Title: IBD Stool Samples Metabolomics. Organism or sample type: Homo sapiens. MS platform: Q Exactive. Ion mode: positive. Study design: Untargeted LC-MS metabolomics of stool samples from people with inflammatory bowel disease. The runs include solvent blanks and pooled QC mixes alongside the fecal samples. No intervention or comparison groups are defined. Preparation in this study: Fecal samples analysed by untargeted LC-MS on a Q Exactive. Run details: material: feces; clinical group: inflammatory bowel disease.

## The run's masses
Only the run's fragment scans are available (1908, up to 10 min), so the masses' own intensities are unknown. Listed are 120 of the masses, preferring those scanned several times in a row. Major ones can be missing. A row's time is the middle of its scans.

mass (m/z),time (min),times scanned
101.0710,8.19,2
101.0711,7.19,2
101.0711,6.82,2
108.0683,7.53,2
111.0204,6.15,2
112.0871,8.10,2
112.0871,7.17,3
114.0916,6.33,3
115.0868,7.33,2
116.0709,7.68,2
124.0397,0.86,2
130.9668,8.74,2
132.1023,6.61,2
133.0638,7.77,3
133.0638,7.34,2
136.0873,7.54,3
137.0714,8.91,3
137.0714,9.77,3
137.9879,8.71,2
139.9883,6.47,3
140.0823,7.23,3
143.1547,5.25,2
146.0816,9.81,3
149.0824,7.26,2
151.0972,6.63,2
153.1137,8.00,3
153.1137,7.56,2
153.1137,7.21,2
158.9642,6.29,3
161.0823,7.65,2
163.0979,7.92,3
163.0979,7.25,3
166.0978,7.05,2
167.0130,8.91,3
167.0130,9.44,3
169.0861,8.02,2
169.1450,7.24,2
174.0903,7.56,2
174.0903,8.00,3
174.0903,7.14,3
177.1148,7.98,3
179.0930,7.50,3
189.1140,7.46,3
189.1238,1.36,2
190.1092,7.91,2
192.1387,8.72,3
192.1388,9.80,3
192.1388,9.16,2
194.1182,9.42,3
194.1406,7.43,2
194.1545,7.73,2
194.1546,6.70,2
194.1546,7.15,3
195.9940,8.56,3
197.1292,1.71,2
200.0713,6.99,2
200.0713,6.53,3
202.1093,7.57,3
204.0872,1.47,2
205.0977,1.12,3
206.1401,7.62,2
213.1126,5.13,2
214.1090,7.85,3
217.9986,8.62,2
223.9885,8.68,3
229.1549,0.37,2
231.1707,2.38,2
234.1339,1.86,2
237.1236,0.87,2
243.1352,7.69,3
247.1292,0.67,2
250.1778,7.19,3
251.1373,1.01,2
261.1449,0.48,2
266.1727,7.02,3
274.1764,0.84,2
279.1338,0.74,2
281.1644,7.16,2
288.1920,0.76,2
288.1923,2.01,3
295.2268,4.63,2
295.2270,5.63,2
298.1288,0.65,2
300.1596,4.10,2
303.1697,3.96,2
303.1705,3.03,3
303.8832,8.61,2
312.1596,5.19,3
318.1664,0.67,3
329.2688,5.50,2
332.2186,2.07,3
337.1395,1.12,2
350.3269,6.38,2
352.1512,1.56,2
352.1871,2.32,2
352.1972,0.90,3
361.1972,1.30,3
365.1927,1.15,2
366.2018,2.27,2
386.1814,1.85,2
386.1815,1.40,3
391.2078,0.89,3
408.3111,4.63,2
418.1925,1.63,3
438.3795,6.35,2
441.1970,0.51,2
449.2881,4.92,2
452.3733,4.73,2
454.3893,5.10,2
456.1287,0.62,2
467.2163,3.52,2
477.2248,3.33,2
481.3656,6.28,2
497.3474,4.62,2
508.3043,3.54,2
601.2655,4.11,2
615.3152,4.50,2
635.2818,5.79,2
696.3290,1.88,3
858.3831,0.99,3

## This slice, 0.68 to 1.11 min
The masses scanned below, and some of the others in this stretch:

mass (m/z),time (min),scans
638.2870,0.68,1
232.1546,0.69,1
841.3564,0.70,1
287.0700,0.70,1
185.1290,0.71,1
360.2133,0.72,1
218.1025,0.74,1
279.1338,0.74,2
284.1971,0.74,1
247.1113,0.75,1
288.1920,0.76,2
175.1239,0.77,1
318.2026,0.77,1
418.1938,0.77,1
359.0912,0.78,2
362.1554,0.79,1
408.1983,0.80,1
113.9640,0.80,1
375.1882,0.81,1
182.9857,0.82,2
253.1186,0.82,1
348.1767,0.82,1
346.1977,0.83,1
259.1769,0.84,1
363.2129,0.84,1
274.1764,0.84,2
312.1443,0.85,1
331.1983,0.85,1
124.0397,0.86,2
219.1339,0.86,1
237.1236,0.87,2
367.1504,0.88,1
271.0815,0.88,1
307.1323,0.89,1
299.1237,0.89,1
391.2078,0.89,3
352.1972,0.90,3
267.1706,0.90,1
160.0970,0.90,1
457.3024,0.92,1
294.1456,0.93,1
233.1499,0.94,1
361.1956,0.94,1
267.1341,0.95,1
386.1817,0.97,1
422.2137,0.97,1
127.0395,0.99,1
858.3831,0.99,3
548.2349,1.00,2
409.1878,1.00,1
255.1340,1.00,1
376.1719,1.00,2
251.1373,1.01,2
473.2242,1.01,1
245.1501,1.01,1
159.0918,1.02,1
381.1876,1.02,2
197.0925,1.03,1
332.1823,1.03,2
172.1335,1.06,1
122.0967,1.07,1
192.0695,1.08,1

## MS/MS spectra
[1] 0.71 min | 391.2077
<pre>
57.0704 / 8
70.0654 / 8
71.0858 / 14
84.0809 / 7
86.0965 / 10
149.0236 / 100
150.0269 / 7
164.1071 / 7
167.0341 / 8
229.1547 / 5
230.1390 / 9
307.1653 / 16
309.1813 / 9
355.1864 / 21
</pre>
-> Precursor loses 2 H2O to 355.1864. Ion formula probably C17H31N2O8+.

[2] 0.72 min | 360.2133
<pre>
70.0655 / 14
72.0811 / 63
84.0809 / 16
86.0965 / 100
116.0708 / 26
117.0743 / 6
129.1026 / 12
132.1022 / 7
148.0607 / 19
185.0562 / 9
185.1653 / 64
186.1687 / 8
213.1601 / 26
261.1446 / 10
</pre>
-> Tentatively Leu-Val-Glu, CC(C)CC(N)C(=O)NC(C(=O)NC(CCC(=O)O)C(=O)O)C(C)C or a related isomer (C16H29N3O6, [M+H]+). Class: Polypeptides.
Candidates for C16H29N3O6 [M+H]+, with the chance of each:
8% Leu-Val-Glu, CC(C)CC(N)C(=O)NC(C(=O)NC(CCC(=O)O)C(=O)O)C(C)C
6% Val-Leu-Glu, CC(C)CC(NC(=O)C(N)C(C)C)C(=O)NC(CCC(=O)O)C(=O)O
86% none of these

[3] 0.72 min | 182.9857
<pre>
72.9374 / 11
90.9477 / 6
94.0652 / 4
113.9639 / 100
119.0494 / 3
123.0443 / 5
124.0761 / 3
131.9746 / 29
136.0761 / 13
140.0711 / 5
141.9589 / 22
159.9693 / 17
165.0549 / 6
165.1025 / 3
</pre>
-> Reads as inorganic or metal-containing ion.

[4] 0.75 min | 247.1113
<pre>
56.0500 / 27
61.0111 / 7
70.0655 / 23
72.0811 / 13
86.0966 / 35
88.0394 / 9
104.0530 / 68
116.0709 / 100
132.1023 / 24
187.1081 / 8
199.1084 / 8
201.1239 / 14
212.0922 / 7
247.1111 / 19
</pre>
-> Likely Methionylproline, CSCCC(N)C(=O)N1CCCC1C(=O)O or a close isomer (C10H18N2O3S, [M+H]+). Class: Carboxylic acids and derivatives.

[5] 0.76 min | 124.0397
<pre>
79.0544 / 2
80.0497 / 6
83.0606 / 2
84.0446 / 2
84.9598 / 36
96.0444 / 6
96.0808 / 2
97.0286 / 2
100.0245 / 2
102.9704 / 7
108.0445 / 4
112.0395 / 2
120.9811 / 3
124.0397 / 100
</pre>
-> Precursor loses CO to 96.0444, CO2 to 80.0497. Ion formula probably C6H6NO2+. This spectrum alone may not be enough to confirm it.

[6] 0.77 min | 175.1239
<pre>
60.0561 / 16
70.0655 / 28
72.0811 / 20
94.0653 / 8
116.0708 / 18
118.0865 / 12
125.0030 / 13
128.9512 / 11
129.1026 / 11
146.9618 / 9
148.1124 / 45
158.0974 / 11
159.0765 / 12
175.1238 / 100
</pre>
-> Precursor loses NH3 to 158.0974, HCN to 148.1124. The ion is C11H15N2+. May be an in-source fragment.

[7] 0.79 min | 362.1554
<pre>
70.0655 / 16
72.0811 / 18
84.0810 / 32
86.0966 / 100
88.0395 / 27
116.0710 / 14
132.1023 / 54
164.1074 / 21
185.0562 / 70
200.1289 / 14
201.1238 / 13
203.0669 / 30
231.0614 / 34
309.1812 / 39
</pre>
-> Likely formula C14H23N3O8 ([M+H]+, ion C14H24N3O8+). Class: Polypeptides.
Candidates for C14H23N3O8 [M+H]+, with the chance of each:
6% Asp-Asp-Leu, CC(C)CC(NC(=O)C(CC(=O)O)NC(=O)C(N)CC(=O)O)C(=O)O
5% Asp-Asp-Ile, CCC(C)C(NC(=O)C(CC(=O)O)NC(=O)C(N)CC(=O)O)C(=O)O
89% none of these

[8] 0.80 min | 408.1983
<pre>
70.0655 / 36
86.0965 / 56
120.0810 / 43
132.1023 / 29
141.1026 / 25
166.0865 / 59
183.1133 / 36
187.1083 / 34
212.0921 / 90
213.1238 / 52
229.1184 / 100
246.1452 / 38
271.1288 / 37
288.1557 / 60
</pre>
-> Precursor loses C6H10O5 to 246.1452. Likely formula C16H29N3O9 ([M+H]+, ion C16H30N3O9+).

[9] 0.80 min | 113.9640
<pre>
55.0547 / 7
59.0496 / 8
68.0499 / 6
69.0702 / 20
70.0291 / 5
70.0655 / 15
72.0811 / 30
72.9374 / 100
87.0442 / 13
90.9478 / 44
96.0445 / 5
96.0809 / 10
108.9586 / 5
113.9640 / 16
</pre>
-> Probably not a sample metabolite as such: iron adduct ion, FeC2H4NO+.

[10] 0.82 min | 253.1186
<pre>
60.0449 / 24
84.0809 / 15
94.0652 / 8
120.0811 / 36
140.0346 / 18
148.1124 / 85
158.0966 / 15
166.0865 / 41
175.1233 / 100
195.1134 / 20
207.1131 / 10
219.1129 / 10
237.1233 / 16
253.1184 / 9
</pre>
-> Likely Ser-phe, NC(CO)C(=O)NC(Cc1ccccc1)C(=O)O or a close isomer (C12H16N2O4, [M+H]+). Class: Carboxylic acids and derivatives.

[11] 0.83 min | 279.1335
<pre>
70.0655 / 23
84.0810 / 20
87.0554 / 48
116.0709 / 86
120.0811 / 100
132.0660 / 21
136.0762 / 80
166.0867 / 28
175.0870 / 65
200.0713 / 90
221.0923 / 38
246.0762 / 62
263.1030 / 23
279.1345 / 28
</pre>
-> Ion formula probably C14H19N2O4+. A better scan would help confirm this.

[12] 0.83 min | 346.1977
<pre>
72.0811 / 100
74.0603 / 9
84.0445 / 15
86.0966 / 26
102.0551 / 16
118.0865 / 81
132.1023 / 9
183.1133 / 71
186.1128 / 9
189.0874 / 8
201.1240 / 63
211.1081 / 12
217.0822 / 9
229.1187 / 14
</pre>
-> Tentatively Glu-Val-Val, CC(C)C(NC(=O)C(NC(=O)C(N)CCC(=O)O)C(C)C)C(=O)O or a related isomer (C15H27N3O6, [M+H]+). Class: Polypeptides.

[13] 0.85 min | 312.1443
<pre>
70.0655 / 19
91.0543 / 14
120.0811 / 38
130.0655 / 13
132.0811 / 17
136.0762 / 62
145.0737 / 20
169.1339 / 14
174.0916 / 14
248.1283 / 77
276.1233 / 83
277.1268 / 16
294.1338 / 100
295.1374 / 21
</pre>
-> Peaks explained: 294.1338 C15H20NO5+, 276.1233 C15H18NO4+. Likely formula C15H21NO6 ([M+H]+, ion C15H22NO6+).

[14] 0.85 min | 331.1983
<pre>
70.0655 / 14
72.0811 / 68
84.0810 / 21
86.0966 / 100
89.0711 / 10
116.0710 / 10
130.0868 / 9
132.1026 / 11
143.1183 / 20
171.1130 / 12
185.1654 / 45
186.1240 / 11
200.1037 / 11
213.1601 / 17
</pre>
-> Assigned product ions: 86.0966 C5H12N+, 72.0811 C4H10N+. Likely formula C14H26N4O5 ([M+H]+, ion C14H27N4O5+).
Candidates for C14H26N4O5 [M+H]+, with the chance of each:
7% Ala-Gln-Ile, CCC(C)C(NC(=O)C(CCC(N)=O)NC(=O)C(C)N)C(=O)O
5% Ala-Gln-Leu, CC(C)CC(NC(=O)C(CCC(N)=O)NC(=O)C(C)N)C(=O)O
88% none of these

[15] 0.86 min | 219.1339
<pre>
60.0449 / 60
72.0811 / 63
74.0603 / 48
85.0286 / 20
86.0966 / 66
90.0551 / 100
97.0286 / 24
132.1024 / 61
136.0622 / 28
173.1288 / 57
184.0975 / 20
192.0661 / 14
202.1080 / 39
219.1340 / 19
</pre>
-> The ion is C9H19N2O4+. Class: Carboxylic acids and derivatives.

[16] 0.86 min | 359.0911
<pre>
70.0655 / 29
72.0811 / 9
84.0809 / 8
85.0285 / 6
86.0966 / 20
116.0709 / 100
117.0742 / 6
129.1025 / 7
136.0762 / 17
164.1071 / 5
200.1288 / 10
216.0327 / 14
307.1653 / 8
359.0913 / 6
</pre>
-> Assigned product ions: 136.0762 C8H10NO+, 116.0709 C5H10NO2+, 86.0966 C5H12N+, 70.0655 C4H8N+. Likely formula C14H18N2O7S ([M+H]+, ion C14H19N2O7S+). Class: Carboxylic acids and derivatives.
Candidates for C14H18N2O7S [M+H]+, with the chance of each:
21% NC(Cc1ccc(OS(=O)(=O)O)cc1)C(=O)N1CCCC1C(=O)O (in silico)
79% none of these

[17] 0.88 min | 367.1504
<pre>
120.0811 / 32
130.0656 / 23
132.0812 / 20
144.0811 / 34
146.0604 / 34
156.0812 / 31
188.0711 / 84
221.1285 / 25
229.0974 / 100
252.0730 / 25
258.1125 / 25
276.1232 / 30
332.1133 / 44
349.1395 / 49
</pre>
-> Precursor loses H2O to 349.1395, H2O + NH3 to 332.1133. Peaks explained: 349.1395 C17H21N2O6+, 332.1133 C17H18NO6+, 229.0974 C13H13N2O2+, 188.0711 C11H10NO2+. Likely 1-beta-D-Glucopyranosyl-L-tryptophan, NC(Cc1cn(C2OC(CO)C(O)C(O)C2O)c2ccccc12)C(=O)O or a close isomer (C17H22N2O7, [M+H]+).

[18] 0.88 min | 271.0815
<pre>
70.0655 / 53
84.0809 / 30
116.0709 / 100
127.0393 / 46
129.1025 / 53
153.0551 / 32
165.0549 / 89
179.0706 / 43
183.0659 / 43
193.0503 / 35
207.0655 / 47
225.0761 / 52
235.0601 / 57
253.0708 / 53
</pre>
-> Precursor loses H2O to 253.0708, 2 H2O to 235.0601, CH2O2 to 225.0761, CH2O2 + H2O to 207.0655. By mass alone: 153.0551 C8H9O3+, 127.0393 C6H7O3+, 116.0709 C5H10NO2+, 84.0809 C5H10N+, 70.0655 C4H8N+. Formula: undetermined. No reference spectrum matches.

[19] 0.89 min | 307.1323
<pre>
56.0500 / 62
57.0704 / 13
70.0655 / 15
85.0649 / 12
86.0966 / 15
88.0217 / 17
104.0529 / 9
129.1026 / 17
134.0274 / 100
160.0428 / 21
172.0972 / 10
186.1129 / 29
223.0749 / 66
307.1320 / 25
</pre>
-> Fragment formulas: 223.0749 C7H15N2O4S+, 134.0274 C4H8NO2S+. C12H22N2O5S, [M+H]+: CCCCC(=O)NC(CCSCC(N)C(=O)O)C(=O)O or an isomer (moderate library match).

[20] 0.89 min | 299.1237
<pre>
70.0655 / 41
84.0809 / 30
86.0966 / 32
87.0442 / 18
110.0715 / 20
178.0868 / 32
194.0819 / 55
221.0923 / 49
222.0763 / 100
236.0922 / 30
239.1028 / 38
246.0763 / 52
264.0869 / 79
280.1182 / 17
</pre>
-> Ion formula probably C13H19N2O6+.
Candidates for C13H15NO6 [M+NH4]+, with the chance of each:
16% O=C(O)CCc1cc(O)c2n(c1=O)C(C(=O)O)CCC2
84% none of these

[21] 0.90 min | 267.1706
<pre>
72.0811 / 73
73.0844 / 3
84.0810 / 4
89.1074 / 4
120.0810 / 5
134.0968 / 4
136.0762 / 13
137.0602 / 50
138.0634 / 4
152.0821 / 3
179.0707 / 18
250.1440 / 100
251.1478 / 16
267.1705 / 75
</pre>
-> Precursor loses NH3 to 250.1440. Fragment formulas: 250.1440 C14H20NO3+, 137.0602 C8H9O2+, 72.0811 C4H10N+. Likely COc1cc(CCC(=O)NCCCCN)ccc1O (C14H22N2O3, [M+H]+). Class: Phenols.
Candidates for C14H22N2O3 [M+H]+, with the chance of each:
75% COc1cc(CCC(=O)NCCCCN)ccc1O
25% none of these

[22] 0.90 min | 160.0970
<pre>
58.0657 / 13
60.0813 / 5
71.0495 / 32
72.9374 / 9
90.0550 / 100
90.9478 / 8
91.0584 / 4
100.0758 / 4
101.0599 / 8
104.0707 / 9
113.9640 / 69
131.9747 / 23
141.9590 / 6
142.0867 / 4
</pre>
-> Assigned product ions: 90.0550 C3H8NO2+, 71.0495 C4H7O+, 58.0657 C3H8N+. Likely formula C7H13NO3 ([M+H]+, ion C7H14NO3+).

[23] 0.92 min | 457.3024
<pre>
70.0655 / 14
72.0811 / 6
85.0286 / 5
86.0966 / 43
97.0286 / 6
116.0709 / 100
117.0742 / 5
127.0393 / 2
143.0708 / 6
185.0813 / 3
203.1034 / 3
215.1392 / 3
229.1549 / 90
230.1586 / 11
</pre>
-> Fragments: 229.1549 C11H21N2O3+, 116.0709 C5H10NO2+, 97.0286 C5H5O2+, 86.0966 C5H12N+, 72.0811 C4H10N+, 70.0655 C4H8N+. The ion is C22H41N4O6+. Class: Carboxylic acids and derivatives.

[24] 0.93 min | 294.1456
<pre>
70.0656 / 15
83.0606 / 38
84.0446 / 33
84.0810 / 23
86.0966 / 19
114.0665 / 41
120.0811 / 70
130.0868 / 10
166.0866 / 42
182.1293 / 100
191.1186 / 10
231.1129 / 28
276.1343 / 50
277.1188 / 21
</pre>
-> Likely formula C14H19N3O4 ([M+H]+, ion C14H20N3O4+). Class: Carboxylic acids and derivatives.
Candidates for C14H19N3O4 [M+H]+, with the chance of each:
44% Gln-Phe, NC(=O)CCC(N)C(=O)NC(Cc1ccccc1)C(=O)O
56% none of these

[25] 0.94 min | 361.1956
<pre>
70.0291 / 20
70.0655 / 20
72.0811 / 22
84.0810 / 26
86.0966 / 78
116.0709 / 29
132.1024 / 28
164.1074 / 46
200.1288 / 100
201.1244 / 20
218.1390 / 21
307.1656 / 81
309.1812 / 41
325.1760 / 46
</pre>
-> Precursor loses 2 H2O to 325.1760. Ion formula probably C16H29N2O7+.

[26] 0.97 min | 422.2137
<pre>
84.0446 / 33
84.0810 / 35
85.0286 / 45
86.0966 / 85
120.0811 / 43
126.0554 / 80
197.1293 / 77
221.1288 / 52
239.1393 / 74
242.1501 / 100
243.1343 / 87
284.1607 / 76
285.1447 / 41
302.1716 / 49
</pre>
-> The ion is C17H32N3O9+. Another ion of the same compound would help confirm this.

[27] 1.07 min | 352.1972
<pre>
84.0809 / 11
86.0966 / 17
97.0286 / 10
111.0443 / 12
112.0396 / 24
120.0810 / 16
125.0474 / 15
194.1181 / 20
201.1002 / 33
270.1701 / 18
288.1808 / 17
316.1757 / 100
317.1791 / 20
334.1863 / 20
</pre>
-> Likely formula C15H29NO8 ([M+H]+, ion C15H30NO8+).

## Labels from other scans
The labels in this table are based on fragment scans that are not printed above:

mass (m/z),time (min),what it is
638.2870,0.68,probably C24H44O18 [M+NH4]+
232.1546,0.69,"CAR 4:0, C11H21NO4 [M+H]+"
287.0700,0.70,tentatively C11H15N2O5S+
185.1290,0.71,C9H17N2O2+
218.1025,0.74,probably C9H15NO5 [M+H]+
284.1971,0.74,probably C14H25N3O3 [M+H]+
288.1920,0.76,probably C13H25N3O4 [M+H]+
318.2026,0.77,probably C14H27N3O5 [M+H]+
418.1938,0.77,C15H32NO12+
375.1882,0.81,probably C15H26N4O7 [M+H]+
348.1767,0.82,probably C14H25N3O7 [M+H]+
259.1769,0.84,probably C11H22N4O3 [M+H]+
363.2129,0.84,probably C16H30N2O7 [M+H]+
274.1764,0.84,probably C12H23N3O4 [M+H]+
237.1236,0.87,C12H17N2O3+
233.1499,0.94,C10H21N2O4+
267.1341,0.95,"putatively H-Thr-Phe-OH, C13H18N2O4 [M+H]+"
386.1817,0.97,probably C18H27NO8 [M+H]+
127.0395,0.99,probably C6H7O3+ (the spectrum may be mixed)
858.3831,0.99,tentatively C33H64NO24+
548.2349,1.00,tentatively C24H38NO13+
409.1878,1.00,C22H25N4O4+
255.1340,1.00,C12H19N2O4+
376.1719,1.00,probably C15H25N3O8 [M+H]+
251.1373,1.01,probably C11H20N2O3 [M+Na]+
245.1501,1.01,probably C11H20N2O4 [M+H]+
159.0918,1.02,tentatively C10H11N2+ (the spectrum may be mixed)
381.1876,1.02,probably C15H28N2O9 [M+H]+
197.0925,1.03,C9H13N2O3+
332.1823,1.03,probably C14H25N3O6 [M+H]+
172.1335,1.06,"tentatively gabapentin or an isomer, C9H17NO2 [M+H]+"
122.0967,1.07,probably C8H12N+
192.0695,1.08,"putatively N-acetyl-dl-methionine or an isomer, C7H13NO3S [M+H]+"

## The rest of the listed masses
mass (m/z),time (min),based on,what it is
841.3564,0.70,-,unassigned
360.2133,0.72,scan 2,"tentatively Leu-Val-Glu or an isomer, C16H29N3O6 [M+H]+"
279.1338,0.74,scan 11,tentatively C14H19N2O4+
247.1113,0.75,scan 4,"likely Methionylproline or an isomer, C10H18N2O3S [M+H]+"
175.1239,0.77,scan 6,probably C11H15N2+
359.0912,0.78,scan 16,probably C14H18N2O7S [M+H]+
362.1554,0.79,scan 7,probably C14H23N3O8 [M+H]+
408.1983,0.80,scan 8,probably C16H29N3O9 [M+H]+
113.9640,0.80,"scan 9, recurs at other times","probably an iron adduct ion (perhaps background, or a peak's tail)"
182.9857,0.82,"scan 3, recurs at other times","probably an inorganic or metal-containing ion (perhaps background, or a peak's tail)"
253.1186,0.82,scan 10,"likely Ser-phe or an isomer, C12H16N2O4 [M+H]+"
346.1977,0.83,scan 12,"tentatively Glu-Val-Val or an isomer, C15H27N3O6 [M+H]+"
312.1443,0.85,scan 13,probably C15H21NO6 [M+H]+
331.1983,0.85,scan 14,probably C14H26N4O5 [M+H]+
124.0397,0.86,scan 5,tentatively C6H6NO2+
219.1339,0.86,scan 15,C9H19N2O4+
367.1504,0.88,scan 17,"likely 1-beta-D-Glucopyranosyl-L-tryptophan or an isomer, C17H22N2O7 [M+H]+"
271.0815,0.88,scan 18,unassigned
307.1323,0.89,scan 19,"tentatively CCCCC(=O)NC(CCSCC(N)C(=O)O)C(=O)O or an isomer, C12H22N2O5S [M+H]+"
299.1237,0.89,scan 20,tentatively C13H19N2O6+
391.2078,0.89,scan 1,tentatively C17H31N2O8+
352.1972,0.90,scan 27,probably C15H29NO8 [M+H]+
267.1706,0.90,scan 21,"likely COc1cc(CCC(=O)NCCCCN)ccc1O, C14H22N2O3 [M+H]+"
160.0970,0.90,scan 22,probably C7H13NO3 [M+H]+
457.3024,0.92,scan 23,C22H41N4O6+
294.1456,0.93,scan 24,probably C14H19N3O4 [M+H]+
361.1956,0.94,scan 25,tentatively C16H29N2O7+
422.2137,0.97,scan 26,probably C17H32N3O9+
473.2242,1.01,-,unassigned